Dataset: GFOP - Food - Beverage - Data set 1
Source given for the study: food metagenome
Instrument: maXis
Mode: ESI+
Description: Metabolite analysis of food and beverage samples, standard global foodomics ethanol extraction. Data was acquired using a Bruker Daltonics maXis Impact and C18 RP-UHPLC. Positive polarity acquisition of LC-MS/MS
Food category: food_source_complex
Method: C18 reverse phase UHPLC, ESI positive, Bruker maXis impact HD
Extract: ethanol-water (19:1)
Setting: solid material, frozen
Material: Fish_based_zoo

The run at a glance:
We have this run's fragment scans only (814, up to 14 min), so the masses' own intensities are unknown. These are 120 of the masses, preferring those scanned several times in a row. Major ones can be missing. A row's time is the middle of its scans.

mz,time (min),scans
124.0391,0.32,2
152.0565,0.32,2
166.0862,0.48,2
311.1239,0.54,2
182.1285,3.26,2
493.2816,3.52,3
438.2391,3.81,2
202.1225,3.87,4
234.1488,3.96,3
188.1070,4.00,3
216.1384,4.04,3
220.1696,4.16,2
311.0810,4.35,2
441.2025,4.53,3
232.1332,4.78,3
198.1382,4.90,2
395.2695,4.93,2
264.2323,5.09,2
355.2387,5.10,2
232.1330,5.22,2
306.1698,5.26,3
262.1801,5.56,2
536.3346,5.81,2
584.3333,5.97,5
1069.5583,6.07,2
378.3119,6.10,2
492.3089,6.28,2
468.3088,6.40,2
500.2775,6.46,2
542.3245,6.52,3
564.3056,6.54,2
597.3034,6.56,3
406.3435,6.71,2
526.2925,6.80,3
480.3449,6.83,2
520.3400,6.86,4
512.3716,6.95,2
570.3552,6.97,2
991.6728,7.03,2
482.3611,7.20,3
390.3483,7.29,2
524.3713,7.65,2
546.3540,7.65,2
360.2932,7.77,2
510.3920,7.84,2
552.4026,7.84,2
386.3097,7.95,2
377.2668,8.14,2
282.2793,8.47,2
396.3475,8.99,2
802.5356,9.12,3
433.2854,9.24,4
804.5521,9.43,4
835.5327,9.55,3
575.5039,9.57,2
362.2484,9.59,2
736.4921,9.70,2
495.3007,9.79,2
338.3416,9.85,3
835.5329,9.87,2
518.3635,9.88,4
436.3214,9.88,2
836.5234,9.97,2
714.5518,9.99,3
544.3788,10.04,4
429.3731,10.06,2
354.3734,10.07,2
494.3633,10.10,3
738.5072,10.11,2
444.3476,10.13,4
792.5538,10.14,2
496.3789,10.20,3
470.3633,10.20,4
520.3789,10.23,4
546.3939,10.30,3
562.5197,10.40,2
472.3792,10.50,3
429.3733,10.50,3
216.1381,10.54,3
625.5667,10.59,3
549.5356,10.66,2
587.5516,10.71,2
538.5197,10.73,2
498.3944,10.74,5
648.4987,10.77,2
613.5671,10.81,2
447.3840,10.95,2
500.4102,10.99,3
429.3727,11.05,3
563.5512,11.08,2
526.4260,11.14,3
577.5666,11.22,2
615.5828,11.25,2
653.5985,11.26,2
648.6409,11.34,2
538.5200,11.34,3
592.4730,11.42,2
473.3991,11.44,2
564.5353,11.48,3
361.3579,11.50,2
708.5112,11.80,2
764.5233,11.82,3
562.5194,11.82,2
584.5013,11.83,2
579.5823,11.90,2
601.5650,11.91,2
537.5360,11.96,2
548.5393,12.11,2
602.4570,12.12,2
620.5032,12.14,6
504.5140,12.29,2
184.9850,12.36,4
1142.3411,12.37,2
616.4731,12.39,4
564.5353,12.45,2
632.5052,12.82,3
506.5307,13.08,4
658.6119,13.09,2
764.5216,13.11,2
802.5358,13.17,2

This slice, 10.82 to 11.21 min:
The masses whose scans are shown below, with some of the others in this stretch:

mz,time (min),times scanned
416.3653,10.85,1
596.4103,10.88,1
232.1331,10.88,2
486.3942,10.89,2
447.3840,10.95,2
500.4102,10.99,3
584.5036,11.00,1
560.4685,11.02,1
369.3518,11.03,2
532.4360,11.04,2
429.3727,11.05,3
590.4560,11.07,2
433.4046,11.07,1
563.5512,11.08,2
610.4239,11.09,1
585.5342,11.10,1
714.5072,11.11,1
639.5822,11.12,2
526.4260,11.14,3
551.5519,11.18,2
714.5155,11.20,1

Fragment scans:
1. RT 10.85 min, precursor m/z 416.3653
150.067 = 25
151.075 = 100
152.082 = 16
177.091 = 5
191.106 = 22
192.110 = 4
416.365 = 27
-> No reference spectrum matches. Formula candidates: C24H51NO2P+ 0.11. Low-mass fragments fit 152.082 C7H10N3O+.

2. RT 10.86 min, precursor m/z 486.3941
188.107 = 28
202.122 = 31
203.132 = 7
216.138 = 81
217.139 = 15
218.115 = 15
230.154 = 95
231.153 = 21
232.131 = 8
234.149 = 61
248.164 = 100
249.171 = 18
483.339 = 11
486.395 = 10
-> Ion formula C31H52NO3+; adduct and structure open.
Fragment ions: 486.395 C31H52NO3+ precursor | 248.164 C15H22NO2+ | 234.149 C14H20NO2+ | 230.154 C15H20NO+ | 216.138 C14H18NO+ | 202.122 C13H16NO+ | 188.107 C12H14NO+

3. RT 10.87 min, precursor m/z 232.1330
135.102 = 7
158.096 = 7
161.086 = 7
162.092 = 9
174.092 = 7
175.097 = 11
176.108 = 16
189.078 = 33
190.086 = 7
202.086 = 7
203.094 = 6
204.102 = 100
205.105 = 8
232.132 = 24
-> Ion C14H18NO2+, likely [M+H]+ of C14H17NO2; structure open.
Chance of each structure for C14H17NO2 [M+H]+: 6-ethoxy-2,2,4-trimethylquinolin-8-one, CCOC1=CC(=O)C2=NC(C)(C)C=C(C)C2=C1, p=17% | not listed, p=83%
Fragment ions: 232.132 C14H18NO2+ precursor | 204.102 C12H14NO2+ loss of C2H4 | 202.086 C12H12NO2+ loss of C2H6 | 190.086 C11H12NO2+ loss of C3H6 | 189.078 C11H11NO2+• | 176.108 C11H14NO+ loss of C3H4O | 174.092 C11H12NO+ loss of C3H6O | 162.092 C10H12NO+ loss of C4H6O | 158.096 C11H12N+ loss of C3H6O2

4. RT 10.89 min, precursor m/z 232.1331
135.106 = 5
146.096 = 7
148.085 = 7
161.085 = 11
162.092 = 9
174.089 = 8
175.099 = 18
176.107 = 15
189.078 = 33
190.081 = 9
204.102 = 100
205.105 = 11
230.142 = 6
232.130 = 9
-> Ion C14H18NO2+, likely [M+H]+ of C14H17NO2; structure open.
Chance of each structure for C14H17NO2 [M+H]+: 6-ethoxy-2,2,4-trimethylquinolin-8-one, CCOC1=CC(=O)C2=NC(C)(C)C=C(C)C2=C1, p=17% | not listed, p=83%
Fragment ions: 232.130 C14H18NO2+ precursor | 204.102 C12H14NO2+ loss of C2H4 | 189.078 C11H11NO2+• | 176.107 C11H14NO+ loss of C3H4O | 175.099 C11H13NO+• | 162.092 C10H12NO+ loss of C4H6O | 146.096 C10H12N+ loss of C4H6O2

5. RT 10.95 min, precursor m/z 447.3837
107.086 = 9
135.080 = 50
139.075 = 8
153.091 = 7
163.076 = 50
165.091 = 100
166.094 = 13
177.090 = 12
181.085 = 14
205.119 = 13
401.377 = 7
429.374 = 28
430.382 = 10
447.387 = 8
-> Ion C29H51O3+, likely [M+H]+ of C29H50O3; structure open. Likely class: Prenol lipids.
Chance of each structure for C29H50O3 [M+H]+: Tocopherylquinone, CC1=C(C)C(=O)C(CCC(C)(O)CCCC(C)CCCC(C)CCCC(C)C)=C(C)C1=O, p=50% | CC1=C(C)C(=O)C2(CCC(C)CCCC(C)CCCC(C)CCCC(C)C)OC2(C)C1=O, p=6% | CC1=C(C)C2=C(CCC(C)(CCCC(C)CCCC(C)CCCC(C)C)O2)C(C)(O)C1=O, p=6% | Cc1c(O)c(C)c2c(c1CO)OC(C)(CCCC(C)CCCC(C)CCCC(C)C)CC2, p=5% | CC1=C(C)C(C)(O)C(=O)C2=C1OC(C)(CCCC(C)CCCC(C)CCCC(C)C)CC2, p=4% | not listed, p=29%
Fragment ions: 447.387 C29H51O3+ precursor | 429.374 C29H49O2+ loss of H2O | 401.377 C28H49O+ loss of CH2O2 | 181.085 C10H13O3+ | 165.091 C10H13O2+ | 163.076 C10H11O2+ | 153.091 C9H13O2+ | 139.075 C8H11O2+ | 135.080 C9H11O+ | 107.086 C8H11+

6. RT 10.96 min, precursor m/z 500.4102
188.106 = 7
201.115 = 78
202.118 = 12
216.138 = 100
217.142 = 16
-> Best ion formula, uncertain: C32H54NO3+. This scan alone may not settle the call.
Fragment ions: 216.138 C14H18NO+ | 201.115 C13H15NO+• | 188.106 C12H14NO+

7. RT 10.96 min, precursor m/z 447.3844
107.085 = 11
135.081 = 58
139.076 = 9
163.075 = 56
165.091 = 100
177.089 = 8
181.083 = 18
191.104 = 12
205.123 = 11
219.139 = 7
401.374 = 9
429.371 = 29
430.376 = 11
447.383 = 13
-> Best ion formula, uncertain: C29H51O3+. Another ion of the same compound would help confirm this.
Fragment ions: 447.383 C29H51O3+ precursor | 429.371 C29H49O2+ loss of H2O | 165.091 C10H13O2+ | 163.075 C10H11O2+ | 139.076 C8H11O2+ | 135.081 C9H11O+ | 107.085 C8H11+

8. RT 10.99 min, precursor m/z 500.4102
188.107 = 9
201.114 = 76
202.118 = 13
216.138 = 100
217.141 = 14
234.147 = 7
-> Best ion formula, uncertain: C32H54NO3+. This scan alone may not settle the call.
Fragment ions: 216.138 C14H18NO+ | 201.114 C13H15NO+• | 188.107 C12H14NO+

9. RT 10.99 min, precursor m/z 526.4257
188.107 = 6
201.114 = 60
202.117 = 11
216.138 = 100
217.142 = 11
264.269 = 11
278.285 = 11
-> Best ion formula, uncertain: C34H56NO3+.
Fragment ions: 264.269 C18H34N+ | 216.138 C14H18NO+ | 201.114 C13H15NO+• | 188.107 C12H14NO+

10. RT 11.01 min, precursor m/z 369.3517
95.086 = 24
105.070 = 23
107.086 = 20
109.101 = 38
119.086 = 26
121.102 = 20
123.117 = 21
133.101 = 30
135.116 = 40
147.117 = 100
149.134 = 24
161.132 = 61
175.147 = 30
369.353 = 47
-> Ion formula C27H45+; adduct and structure open.
Fragment ions: 369.353 C27H45+ precursor | 161.132 C12H17+ | 147.117 C11H15+ | 135.116 C10H15+ | 133.101 C10H13+ | 123.117 C9H15+ | 121.102 C9H13+ | 119.086 C9H11+ | 109.101 C8H13+ | 107.086 C8H11+ | 105.070 C8H9+ | 95.086 C7H11+

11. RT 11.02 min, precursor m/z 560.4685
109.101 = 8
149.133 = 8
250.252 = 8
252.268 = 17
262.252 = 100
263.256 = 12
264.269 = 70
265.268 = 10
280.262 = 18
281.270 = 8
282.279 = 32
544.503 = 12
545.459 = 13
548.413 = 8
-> Best ion formula, uncertain: C35H62NO4+.
Fragment ions: 282.279 C18H36NO+ | 280.262 C18H34NO+ | 264.269 C18H34N+ | 262.252 C18H32N+ | 252.268 C17H34N+ | 250.252 C17H32N+ | 149.133 C11H17+ | 109.101 C8H13+

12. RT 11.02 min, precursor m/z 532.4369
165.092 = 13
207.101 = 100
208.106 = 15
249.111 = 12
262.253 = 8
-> Ion C33H58NO4+, likely [M+NH4]+ of C33H54O4; structure open.
Chance of each structure for C33H54O4 [M+NH4]+: C=C(CCCC(C)CCCC(C)CCCC(C)C)CCc1c(C)c(OC(C)=O)c(C)c(C)c1OC(C)=O (in silico), p=11% | CCCCCCCCCCCCCCCCC(C)=CCc1c(C)c(OC(C)=O)c(C)c(C)c1OC(C)=O, p=6% | not listed, p=83%
Fragment ions: 262.253 C18H32N+ | 207.101 C12H15O3+ | 165.092 C10H13O2+

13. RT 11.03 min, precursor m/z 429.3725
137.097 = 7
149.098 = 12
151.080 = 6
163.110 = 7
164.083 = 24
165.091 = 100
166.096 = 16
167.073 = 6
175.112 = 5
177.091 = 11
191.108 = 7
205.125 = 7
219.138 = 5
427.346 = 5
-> Ion C29H49O2+, likely [M+H]+ of C29H48O2; structure open. This scan alone may not settle the call.
Chance of each structure for C29H48O2 [M+H]+: Cc1c(C)c2c(c(C)c1O)CCC(C)(C=CCC(C)CCCC(C)CCCC(C)C)O2, p=17% | Cc1c(C)c2c(c(C)c1O)CCC(C)(CCCC(C)CCCC(C)CCC1CC1C)O2, p=5% | C=C(C)C(CCC(C)CCCC(C)C)CCC1(C)CCc2c(C)c(O)c(C)c(C)c2O1, p=4% | CCCCCCCCCCCCCC=CCC1(C)CCc2c(C)c(O)c(C)c(C)c2O1, p=3% | not listed, p=71%
Fragment ions: 219.138 C14H19O2+ | 177.091 C11H13O2+ | 175.112 C12H15O+ | 165.091 C10H13O2+ | 164.083 C10H12O2+•

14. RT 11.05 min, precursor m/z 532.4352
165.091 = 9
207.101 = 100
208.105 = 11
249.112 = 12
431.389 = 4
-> Ion C33H58NO4+, likely [M+NH4]+ of C33H54O4; structure open.
Chance of each structure for C33H54O4 [M+NH4]+: C=C(CCCC(C)CCCC(C)CCCC(C)C)CCc1c(C)c(OC(C)=O)c(C)c(C)c1OC(C)=O (in silico), p=11% | CCCCCCCCCCCCCCCCC(C)=CCc1c(C)c(OC(C)=O)c(C)c(C)c1OC(C)=O, p=6% | not listed, p=83%
Fragment ions: 431.389 C29H51O2+ | 249.112 C14H17O4+ | 207.101 C12H15O3+ | 165.091 C10H13O2+

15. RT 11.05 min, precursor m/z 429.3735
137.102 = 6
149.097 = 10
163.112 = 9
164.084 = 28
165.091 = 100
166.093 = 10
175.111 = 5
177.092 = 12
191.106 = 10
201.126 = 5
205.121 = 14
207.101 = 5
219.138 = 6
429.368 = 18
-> Ion C29H49O2+, likely [M+H]+ of C29H48O2; structure open. Likely class: Prenol lipids. This scan alone may not settle the call.
Chance of each structure for C29H48O2 [M+H]+: Cc1c(C)c2c(c(C)c1O)CCC(C)(C=CCC(C)CCCC(C)CCCC(C)C)O2, p=17% | Cc1c(C)c2c(c(C)c1O)CCC(C)(CCCC(C)CCCC(C)CCC1CC1C)O2, p=5% | C=C(C)C(CCC(C)CCCC(C)C)CCC1(C)CCc2c(C)c(O)c(C)c(C)c2O1, p=4% | CCCCCCCCCCCCCC=CCC1(C)CCc2c(C)c(O)c(C)c(C)c2O1, p=3% | not listed, p=71%
Fragment ions: 429.368 C29H49O2+ precursor | 219.138 C14H19O2+ | 191.106 C12H15O2+ | 175.111 C12H15O+ | 165.091 C10H13O2+ | 164.084 C10H12O2+• | 163.112 C11H15O+ | 149.097 C10H13O+

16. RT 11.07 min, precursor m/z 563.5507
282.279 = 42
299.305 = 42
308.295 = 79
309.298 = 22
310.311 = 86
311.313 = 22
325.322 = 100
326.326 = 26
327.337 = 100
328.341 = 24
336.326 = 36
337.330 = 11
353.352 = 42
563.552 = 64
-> Ion C36H71N2O2+, likely [M+H]+ of C36H70N2O2; structure open.
Chance of each structure for C36H70N2O2 [M+H]+: CCCCCCC=CCCCCCCCC(=O)NCCCCNC(=O)CCCCCCCCCCCCCCC (in silico), p=14% | N-[2-(hexadecanoylamino)ethyl]octadec-9-enamide, CCCCCCCCC=CCCCCCCCC(=O)NCCNC(=O)CCCCCCCCCCCCCCC, p=8% | CCCCCCCCC=CCCCCCCCC(=O)NCCCCNC(=O)CCCCCCCCCCCCC (in silico), p=6% | not listed, p=72%
Fragment ions: 563.552 C36H71N2O2+ precursor | 353.352 C22H45N2O+ | 336.326 C22H42NO+ | 327.337 C20H43N2O+ | 325.322 C20H41N2O+ | 310.311 C20H40NO+ | 308.295 C20H38NO+ | 299.305 C18H39N2O+ | 282.279 C18H36NO+

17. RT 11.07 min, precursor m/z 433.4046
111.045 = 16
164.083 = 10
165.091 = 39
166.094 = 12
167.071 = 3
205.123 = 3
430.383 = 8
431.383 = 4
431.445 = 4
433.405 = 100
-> Tentatively 5-Tricosyl-1,3-benzenediol, CCCCCCCCCCCCCCCCCCCCCCCc1cc(O)cc(O)c1 or a related isomer (C29H52O2, [M+H]+). Likely class: Phenols. This scan alone may not settle the call.
Fragment ions: 433.405 C29H53O2+ precursor | 165.091 C10H13O2+ | 111.045 C6H7O2+

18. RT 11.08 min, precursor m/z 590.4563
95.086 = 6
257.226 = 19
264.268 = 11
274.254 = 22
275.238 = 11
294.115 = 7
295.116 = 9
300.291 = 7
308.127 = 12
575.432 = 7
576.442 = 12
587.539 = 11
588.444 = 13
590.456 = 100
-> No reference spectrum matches. No confident formula. Low-mass fragments fit 95.086 C7H11+.

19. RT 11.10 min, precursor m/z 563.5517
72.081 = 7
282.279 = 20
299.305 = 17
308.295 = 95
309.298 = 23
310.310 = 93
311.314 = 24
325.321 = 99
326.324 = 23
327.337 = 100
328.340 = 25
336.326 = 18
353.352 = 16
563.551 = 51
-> Ion C36H71N2O2+, likely [M+H]+ of C36H70N2O2; structure open.
Chance of each structure for C36H70N2O2 [M+H]+: CCCCCCC=CCCCCCCCC(=O)NCCCCNC(=O)CCCCCCCCCCCCCCC (in silico), p=14% | N-[2-(hexadecanoylamino)ethyl]octadec-9-enamide, CCCCCCCCC=CCCCCCCCC(=O)NCCNC(=O)CCCCCCCCCCCCCCC, p=8% | CCCCCCCCC=CCCCCCCCC(=O)NCCCCNC(=O)CCCCCCCCCCCCC (in silico), p=6% | not listed, p=72%
Fragment ions: 563.551 C36H71N2O2+ precursor | 353.352 C22H45N2O+ | 336.326 C22H42NO+ | 327.337 C20H43N2O+ | 325.321 C20H41N2O+ | 310.310 C20H40NO+ | 308.295 C20H38NO+ | 299.305 C18H39N2O+ | 282.279 C18H36NO+ | 72.081 C4H10N+

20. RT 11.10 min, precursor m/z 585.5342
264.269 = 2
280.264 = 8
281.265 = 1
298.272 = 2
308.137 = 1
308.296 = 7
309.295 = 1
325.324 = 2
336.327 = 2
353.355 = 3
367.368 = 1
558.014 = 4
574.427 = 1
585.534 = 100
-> Elutes with scan 16, and the two masses fit one molecule, C36H70N2O2, as [M+H]+ there and [M+Na]+ here. That would make the ion C36H70N2NaO2+.

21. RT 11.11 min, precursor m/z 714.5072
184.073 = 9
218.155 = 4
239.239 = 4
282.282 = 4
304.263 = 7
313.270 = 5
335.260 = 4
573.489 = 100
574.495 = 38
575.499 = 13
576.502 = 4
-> Ion formula C39H73NO8P+; adduct and structure open. Likely class: Glycerophospholipids.
Fragment ions: 573.489 C37H65O4+ | 304.263 C20H34NO+ | 184.073 C5H15NO4P+

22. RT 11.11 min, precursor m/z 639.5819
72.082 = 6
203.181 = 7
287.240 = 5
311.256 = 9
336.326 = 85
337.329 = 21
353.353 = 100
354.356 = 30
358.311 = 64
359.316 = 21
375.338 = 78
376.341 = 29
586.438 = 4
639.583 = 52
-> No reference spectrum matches. Formula candidates: C42H75N2O2+ 0.87. If right, neutral C42H74N2O2, [M+H]+. Under C42H75N2O2+: peaks explained: 375.338 C24H43N2O+, 358.311 C24H40NO+, 353.353 C22H45N2O+, 336.326 C22H42NO+.

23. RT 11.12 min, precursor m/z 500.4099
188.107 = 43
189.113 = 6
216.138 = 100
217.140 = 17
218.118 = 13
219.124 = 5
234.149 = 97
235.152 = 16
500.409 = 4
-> Best ion formula, uncertain: C32H54NO3+.
Fragment ions: 500.409 C32H54NO3+ precursor | 234.149 C14H20NO2+ | 218.118 C13H16NO2+ | 216.138 C14H18NO+ | 188.107 C12H14NO+

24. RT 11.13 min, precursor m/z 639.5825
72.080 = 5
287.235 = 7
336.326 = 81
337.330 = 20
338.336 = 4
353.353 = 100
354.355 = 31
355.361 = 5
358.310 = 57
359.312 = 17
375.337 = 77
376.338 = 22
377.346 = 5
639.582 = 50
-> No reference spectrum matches. Formula candidates: C42H75N2O2+ 0.89. If right, neutral C42H74N2O2, [M+H]+. Under C42H75N2O2+: peaks explained: 375.337 C24H43N2O+, 358.310 C24H40NO+, 353.353 C22H45N2O+, 336.326 C22H42NO+, 72.080 C4H10N+.

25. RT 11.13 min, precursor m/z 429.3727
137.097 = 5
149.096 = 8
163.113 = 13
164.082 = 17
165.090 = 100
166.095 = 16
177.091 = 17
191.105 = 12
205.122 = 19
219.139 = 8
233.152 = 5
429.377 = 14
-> Ion C29H49O2+, likely [M+H]+ of C29H48O2; structure open.
Fragment ions: 429.377 C29H49O2+ precursor | 205.122 C13H17O2+ | 177.091 C11H13O2+ | 165.090 C10H13O2+ | 164.082 C10H12O2+• | 149.096 C10H13O+ | 137.097 C9H13O+

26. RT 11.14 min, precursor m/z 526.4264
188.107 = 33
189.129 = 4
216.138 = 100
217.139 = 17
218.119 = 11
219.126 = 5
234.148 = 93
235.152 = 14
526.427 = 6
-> Best ion formula, uncertain: C34H56NO3+. This scan alone may not settle the call.
Fragment ions: 526.427 C34H56NO3+ precursor | 234.148 C14H20NO2+ | 216.138 C14H18NO+ | 188.107 C12H14NO+

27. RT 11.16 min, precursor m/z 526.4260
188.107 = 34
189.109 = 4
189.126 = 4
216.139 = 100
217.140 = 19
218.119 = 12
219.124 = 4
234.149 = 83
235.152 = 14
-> Best ion formula, uncertain: C34H56NO3+. This scan alone may not settle the call.
Fragment ions: 234.149 C14H20NO2+ | 216.139 C14H18NO+ | 188.107 C12H14NO+

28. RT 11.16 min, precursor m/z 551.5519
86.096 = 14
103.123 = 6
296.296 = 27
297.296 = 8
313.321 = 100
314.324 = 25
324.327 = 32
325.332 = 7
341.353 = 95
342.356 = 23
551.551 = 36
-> Ion C35H71N2O2+, likely [M+H]+ of C35H70N2O2; structure open. Likely class: Fatty Acyls.
Chance of each structure for C35H70N2O2 [M+H]+: CCCCCCCCCCCCCCCC(=O)NCCCCCNC(=O)CCCCCCCCCCCCC (in silico), p=18% | not listed, p=82%
Fragment ions: 551.551 C35H71N2O2+ precursor | 341.353 C21H45N2O+ | 324.327 C21H42NO+ | 313.321 C19H41N2O+ | 296.296 C19H38NO+ | 103.123 C5H15N2+ | 86.096 C5H12N+

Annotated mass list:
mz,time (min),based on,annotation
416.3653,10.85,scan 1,unknown
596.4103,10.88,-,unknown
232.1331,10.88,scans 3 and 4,probably C14H17NO2 [M+H]+
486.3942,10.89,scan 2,C31H52NO3+
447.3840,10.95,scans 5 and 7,probably C29H50O3 [M+H]+
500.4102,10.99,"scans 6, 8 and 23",tentatively C32H54NO3+
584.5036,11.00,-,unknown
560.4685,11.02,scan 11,tentatively C35H62NO4+
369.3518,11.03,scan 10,C27H45+
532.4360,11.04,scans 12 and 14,probably C33H54O4 [M+NH4]+
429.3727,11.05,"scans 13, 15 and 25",probably C29H48O2 [M+H]+
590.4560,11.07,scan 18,unknown
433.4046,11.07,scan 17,"tentatively 5-Tricosyl-1,3-benzenediol or an isomer, C29H52O2 [M+H]+"
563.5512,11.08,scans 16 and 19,probably C36H70N2O2 [M+H]+
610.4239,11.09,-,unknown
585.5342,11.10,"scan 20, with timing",probably [M+Na]+ of the molecule that gives 563.5512 (C36H70N2O2)
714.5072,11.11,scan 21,C39H73NO8P+
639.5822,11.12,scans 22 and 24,unknown
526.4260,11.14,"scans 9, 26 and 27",tentatively C34H56NO3+
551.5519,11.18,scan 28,probably C35H70N2O2 [M+H]+
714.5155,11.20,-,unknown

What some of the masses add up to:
- At 11.08 min, 2 masses probably come from one molecule, C36H70N2O2: 563.5512 [M+H]+ and 585.5342 [M+Na]+.